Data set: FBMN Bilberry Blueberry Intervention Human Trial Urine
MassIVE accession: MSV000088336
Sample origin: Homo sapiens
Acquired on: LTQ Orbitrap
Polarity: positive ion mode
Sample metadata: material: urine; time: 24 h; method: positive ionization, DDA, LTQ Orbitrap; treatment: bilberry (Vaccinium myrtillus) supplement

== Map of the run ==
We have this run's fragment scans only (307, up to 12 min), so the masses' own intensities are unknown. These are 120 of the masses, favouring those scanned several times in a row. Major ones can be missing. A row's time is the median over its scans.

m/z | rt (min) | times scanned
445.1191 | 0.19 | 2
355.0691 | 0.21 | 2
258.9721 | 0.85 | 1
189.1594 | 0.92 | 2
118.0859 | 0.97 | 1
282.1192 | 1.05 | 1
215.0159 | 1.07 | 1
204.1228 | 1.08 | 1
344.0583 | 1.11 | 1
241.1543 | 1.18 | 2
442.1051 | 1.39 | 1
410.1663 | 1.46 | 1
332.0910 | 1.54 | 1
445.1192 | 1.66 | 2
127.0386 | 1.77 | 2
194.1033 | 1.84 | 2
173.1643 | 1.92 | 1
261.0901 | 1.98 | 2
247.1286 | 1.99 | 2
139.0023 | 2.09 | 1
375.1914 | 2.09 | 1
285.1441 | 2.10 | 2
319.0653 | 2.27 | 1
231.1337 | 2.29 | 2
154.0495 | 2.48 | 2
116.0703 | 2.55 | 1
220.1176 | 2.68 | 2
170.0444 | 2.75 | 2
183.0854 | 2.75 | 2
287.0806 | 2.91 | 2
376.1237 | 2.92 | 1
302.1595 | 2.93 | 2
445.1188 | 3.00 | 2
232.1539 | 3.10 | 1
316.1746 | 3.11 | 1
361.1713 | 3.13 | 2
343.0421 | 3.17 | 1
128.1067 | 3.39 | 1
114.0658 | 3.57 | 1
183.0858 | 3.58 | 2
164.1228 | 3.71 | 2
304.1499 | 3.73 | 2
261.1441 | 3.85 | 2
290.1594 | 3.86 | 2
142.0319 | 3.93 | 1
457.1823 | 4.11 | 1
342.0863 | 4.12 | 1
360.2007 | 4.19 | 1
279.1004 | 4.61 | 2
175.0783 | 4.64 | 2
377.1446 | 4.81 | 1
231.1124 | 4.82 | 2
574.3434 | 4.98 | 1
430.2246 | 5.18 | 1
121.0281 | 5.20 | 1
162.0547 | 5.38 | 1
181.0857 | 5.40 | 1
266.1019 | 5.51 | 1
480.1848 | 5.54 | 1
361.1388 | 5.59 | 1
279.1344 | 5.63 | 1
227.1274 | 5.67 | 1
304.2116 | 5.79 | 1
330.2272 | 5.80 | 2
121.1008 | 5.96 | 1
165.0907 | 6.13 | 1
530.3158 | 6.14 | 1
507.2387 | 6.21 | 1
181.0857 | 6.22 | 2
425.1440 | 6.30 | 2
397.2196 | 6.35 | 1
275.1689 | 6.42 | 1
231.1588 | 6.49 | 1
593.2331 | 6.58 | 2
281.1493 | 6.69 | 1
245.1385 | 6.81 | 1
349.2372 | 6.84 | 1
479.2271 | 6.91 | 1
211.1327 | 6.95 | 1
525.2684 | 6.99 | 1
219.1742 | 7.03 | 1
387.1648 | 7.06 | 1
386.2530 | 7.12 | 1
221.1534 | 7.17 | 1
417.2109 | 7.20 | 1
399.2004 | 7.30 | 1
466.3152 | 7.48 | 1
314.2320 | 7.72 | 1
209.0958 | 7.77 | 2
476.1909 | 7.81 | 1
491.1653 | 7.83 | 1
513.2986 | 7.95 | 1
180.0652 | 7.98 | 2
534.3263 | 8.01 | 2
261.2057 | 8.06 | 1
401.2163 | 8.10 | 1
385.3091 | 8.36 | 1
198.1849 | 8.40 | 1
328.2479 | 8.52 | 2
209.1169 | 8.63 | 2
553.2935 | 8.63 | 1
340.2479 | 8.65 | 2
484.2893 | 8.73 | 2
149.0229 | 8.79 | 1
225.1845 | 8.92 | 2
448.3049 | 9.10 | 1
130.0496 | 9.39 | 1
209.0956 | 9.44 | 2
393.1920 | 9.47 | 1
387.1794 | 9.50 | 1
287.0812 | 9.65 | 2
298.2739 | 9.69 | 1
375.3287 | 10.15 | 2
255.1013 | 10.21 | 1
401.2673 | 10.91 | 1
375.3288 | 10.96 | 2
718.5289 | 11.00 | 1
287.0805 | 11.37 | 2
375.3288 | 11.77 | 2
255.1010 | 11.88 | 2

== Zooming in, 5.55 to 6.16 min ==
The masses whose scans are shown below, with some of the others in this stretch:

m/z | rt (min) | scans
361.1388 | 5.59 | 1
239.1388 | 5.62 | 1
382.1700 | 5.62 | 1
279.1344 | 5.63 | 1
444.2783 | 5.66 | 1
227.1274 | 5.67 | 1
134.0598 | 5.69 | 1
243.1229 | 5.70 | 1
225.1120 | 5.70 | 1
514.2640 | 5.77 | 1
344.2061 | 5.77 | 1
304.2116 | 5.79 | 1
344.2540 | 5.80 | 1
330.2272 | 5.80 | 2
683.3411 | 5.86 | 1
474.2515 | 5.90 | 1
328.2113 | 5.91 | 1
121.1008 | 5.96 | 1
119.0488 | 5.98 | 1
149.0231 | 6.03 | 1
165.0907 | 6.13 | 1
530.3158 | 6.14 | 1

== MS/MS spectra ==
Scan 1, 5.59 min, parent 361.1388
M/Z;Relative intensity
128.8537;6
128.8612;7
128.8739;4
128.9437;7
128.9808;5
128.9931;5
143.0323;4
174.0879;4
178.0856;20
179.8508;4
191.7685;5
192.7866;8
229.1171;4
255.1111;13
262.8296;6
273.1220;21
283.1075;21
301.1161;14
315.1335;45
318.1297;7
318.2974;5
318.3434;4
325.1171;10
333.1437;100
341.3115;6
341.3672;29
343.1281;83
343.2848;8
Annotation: Ion C18H21N2O6+, likely [M+H]+ of C18H20N2O6; structure open. (p = 0.88).
Peak formulas, by exact mass: 128.9808 C4HO5+ | 128.9931 C3HN2O4+ | 178.0856 C10H12NO2+ | 229.1171 C10H17N2O4+ | 273.1220 C15H17N2O3+ loss of C3H4O3 | 283.1075 C16H15N2O3+ loss of C2H6O3 | 315.1335 C17H19N2O4+ loss of CH2O2 | 325.1171 C18H17N2O4+ loss of 2 H2O | 333.1437 C17H21N2O5+ loss of CO | 343.1281 C18H19N2O5+ loss of H2O

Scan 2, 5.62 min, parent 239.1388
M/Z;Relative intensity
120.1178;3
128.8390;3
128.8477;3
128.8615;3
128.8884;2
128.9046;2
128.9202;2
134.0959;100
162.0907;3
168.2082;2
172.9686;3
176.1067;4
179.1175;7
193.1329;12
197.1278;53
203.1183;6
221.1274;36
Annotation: Ion C12H19N2O3+, likely [M+H]+ of C12H18N2O3; structure open. (p = 0.92). Likely class: Carboxylic acids and derivatives.
Candidates for C12H18N2O3 [M+H]+, with the chance of each: CC(=O)NC(CCCCn1cccc1)C(=O)O (in silico) 0.18 | none of these 0.82
Peak formulas, by exact mass: 134.0959 C9H12N+ | 179.1175 C10H15N2O+ loss of C2H4O2 | 193.1329 C11H17N2O+ loss of CH2O2 | 197.1278 C10H17N2O2+ loss of C2H2O | 203.1183 C12H15N2O+ loss of 2 H2O | 221.1274 C12H17N2O2+ loss of H2O

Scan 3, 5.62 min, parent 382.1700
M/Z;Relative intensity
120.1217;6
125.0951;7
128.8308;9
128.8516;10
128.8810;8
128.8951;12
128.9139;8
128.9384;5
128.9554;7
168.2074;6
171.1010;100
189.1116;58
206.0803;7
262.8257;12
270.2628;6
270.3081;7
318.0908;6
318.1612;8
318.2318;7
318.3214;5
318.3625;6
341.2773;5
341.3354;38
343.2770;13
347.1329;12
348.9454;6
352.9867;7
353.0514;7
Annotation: Ion C15H28NO10+, likely [M+NH4]+ of C15H24O10; structure open. (p = 0.78).
Peak formulas, by exact mass: 125.0951 C8H13O+ | 171.1010 C9H15O3+ | 189.1116 C9H17O4+ | 206.0803 C11H12NO3+ | 347.1329 C15H23O9+ loss of H2O + NH3

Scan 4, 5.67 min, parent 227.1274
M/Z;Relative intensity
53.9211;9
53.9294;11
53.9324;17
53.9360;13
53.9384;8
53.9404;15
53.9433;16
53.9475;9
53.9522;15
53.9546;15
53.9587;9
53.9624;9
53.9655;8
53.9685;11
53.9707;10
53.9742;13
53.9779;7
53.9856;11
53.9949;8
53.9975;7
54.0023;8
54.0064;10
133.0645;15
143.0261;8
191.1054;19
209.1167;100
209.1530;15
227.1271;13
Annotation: The ion is C12H19O4+. Some main peaks are unassigned, so the spectrum may be mixed.

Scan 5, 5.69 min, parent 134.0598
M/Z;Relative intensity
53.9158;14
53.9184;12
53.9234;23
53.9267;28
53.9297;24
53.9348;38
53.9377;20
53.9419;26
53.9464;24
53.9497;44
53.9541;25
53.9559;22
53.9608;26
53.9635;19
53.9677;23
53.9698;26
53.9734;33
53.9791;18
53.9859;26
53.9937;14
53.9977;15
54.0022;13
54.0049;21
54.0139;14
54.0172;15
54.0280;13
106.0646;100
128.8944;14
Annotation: Ion formula probably C8H8NO+. Some main peaks are unassigned, so the spectrum may be mixed.

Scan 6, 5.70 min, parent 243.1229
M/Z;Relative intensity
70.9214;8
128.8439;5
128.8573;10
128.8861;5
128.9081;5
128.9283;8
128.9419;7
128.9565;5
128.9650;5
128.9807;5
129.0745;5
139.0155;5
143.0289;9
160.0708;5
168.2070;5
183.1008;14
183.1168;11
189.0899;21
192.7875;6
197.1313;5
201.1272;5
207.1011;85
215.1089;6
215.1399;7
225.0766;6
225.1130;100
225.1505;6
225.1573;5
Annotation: Ion formula probably C12H19O5+. (p = 0.57).
Peak formulas, by exact mass: 128.9807 C4HO5+ | 183.1008 C10H15O3+ loss of C2H4O2 | 189.0899 C12H13O2+ loss of 3 H2O | 207.1011 C12H15O3+ loss of 2 H2O

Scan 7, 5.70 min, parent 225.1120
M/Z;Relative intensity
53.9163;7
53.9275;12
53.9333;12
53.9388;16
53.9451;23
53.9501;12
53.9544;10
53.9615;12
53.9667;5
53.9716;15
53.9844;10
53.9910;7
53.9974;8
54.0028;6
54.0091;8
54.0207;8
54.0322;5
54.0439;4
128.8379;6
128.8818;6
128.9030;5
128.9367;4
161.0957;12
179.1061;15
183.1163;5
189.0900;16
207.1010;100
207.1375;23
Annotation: [M+H]+ of C12H16O4; best candidate, uncertain: Olivetolcarboxylic acid, CCCCCc1cc(O)cc(O)c1C(=O)O. Some main peaks are unassigned, so the spectrum may be mixed.

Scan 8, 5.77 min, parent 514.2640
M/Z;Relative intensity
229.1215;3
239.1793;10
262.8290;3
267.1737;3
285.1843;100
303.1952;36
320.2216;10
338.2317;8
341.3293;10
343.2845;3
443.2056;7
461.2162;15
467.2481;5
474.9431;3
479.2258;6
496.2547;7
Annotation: The ion is C25H40NO10+. (p = 1.00). Likely class: Organooxygen compounds.
Peak formulas, by exact mass: 239.1793 C18H23+ | 285.1843 C19H25O2+ | 303.1952 C19H27O3+ | 320.2216 C19H30NO3+ | 338.2317 C19H32NO4+ | 443.2056 C25H31O7+ | 461.2162 C25H33O8+ loss of 2 H2O + NH3 | 479.2258 C25H35O9+ loss of H2O + NH3 | 496.2547 C25H38NO9+ loss of H2O

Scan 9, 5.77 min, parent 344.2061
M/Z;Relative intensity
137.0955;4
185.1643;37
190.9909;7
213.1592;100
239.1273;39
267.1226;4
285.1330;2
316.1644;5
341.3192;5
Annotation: Ion formula probably C17H30NO6+. This scan alone may not settle the call. Some main peaks are unassigned, so the spectrum may be mixed.

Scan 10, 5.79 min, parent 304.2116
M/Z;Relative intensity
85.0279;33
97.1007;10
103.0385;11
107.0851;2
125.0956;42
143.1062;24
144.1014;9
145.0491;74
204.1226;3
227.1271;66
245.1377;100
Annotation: The ion is C15H30NO5+. (p = 0.98).
Peak formulas, by exact mass: 85.0279 C4H5O2+ | 97.1007 C7H13+ | 103.0385 C4H7O3+ | 125.0956 C8H13O+ | 143.1062 C8H15O2+ | 144.1014 C7H14NO2+ | 145.0491 C6H9O4+ | 227.1271 C12H19O4+ | 245.1377 C12H21O5+ loss of C3H9N

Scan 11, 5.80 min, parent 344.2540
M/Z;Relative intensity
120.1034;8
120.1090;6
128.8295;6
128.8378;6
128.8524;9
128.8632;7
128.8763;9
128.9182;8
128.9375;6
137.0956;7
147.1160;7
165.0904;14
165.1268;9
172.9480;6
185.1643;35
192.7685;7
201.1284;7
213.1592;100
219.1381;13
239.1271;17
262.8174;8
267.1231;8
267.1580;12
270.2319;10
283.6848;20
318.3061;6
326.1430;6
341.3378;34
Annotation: Ion formula probably C17H34N3O4+. (p = 0.57).
Peak formulas, by exact mass: 137.0956 C9H13O+ | 147.1160 C11H15+ | 165.0904 C10H13O2+ | 165.1268 C11H17O+ | 185.1643 C10H21N2O+ | 213.1592 C11H21N2O2+ | 219.1381 C14H19O2+

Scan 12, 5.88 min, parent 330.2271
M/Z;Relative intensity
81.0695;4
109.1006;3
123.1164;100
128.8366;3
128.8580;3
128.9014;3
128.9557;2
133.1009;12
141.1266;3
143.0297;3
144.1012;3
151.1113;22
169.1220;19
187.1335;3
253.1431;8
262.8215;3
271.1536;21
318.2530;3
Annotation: The ion is C17H32NO5+. (p = 0.99).
Peak formulas, by exact mass: 81.0695 C6H9+ | 123.1164 C9H15+ | 133.1009 C10H13+ | 151.1113 C10H15O+ | 169.1220 C10H17O2+ | 253.1431 C14H21O4+ | 271.1536 C14H23O5+ loss of C3H9N

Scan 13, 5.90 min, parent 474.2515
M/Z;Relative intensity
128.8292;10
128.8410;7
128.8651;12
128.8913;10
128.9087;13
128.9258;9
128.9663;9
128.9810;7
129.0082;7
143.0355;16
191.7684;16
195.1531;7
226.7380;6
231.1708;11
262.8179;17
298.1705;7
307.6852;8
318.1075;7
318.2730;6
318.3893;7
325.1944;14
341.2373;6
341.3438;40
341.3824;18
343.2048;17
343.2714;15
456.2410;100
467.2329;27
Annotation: Ion formula probably C23H40NO7S+. This ion alone may not settle the call.

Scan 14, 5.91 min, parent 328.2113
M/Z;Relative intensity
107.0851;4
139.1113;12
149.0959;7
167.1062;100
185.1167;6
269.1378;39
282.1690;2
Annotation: The ion is C17H30NO5+. (p = 0.99). Likely class: Fatty Acyls.
Peak formulas, by exact mass: 139.1113 C9H15O+ | 149.0959 C10H13O+ | 167.1062 C10H15O2+ | 185.1167 C10H17O3+ | 269.1378 C14H21O5+ loss of C3H9N

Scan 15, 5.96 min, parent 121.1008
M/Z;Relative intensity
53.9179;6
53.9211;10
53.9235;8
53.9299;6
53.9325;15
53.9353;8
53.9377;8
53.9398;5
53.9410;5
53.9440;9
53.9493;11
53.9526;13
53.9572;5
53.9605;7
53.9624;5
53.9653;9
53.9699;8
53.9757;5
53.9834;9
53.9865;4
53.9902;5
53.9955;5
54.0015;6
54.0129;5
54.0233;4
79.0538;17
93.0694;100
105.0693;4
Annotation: Ion formula probably C9H13+. The call may need more than this one scan. (p = 0.84).
Peak formulas, by exact mass: 79.0538 C6H7+ loss of C3H6 | 93.0694 C7H9+ loss of C2H4 | 105.0693 C8H9+ loss of CH4

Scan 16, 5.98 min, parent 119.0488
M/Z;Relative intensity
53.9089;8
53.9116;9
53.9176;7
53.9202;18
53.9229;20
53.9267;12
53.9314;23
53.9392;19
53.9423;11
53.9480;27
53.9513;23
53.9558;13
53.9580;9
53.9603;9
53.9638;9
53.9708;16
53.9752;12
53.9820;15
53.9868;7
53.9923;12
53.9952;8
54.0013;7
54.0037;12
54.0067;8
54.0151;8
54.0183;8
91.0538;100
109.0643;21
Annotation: The ion is C8H7O+. This scan alone may not settle the call. Some main peaks are unassigned, so the spectrum may be mixed.

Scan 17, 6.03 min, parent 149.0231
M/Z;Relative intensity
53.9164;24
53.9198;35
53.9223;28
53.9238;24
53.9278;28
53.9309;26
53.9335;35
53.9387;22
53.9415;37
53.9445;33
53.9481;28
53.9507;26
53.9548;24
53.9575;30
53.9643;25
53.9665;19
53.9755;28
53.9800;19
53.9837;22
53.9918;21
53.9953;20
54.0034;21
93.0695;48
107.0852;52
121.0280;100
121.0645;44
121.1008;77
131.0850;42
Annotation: The ion is C8H5O3+. Some main peaks are unassigned, so the spectrum may be mixed.

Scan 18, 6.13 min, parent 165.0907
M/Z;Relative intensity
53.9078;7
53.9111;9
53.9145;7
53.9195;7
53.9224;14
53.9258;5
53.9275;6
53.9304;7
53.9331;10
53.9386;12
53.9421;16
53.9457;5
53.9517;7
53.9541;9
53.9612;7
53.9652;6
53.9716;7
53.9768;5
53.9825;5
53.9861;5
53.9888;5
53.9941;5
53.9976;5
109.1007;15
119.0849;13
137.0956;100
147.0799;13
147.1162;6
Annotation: Ion C10H13O2+, likely [M+H]+ of C10H12O2; structure open. (p = 0.78).
Peak formulas, by exact mass: 109.1007 C8H13+ loss of C2O2 | 119.0849 C9H11+ loss of CH2O2 | 137.0956 C9H13O+ loss of CO | 147.0799 C10H11O+ loss of H2O

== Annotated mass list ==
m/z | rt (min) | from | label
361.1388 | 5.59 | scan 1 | probably C18H20N2O6 [M+H]+
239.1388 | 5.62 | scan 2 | probably C12H18N2O3 [M+H]+
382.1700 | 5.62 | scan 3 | probably C15H24O10 [M+NH4]+
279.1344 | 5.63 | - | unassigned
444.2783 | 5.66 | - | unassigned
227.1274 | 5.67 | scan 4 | probably C12H19O4+ (the spectrum may be mixed)
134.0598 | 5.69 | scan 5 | tentatively C8H8NO+ (the spectrum may be mixed)
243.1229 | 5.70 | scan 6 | tentatively C12H19O5+
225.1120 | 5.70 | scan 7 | tentatively Olivetolcarboxylic acid, C12H16O4 [M+H]+ (the spectrum may be mixed)
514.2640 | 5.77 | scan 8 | C25H40NO10+
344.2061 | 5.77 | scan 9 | tentatively C17H30NO6+ (the spectrum may be mixed)
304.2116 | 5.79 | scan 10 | C15H30NO5+
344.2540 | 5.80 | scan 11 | tentatively C17H34N3O4+
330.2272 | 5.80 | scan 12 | C17H32NO5+
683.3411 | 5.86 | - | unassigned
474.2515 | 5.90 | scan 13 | tentatively C23H40NO7S+
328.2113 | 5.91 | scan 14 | C17H30NO5+
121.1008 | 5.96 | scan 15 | tentatively C9H13+
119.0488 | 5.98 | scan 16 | probably C8H7O+ (the spectrum may be mixed)
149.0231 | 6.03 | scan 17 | probably C8H5O3+ (the spectrum may be mixed)
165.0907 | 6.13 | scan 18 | probably C10H12O2 [M+H]+
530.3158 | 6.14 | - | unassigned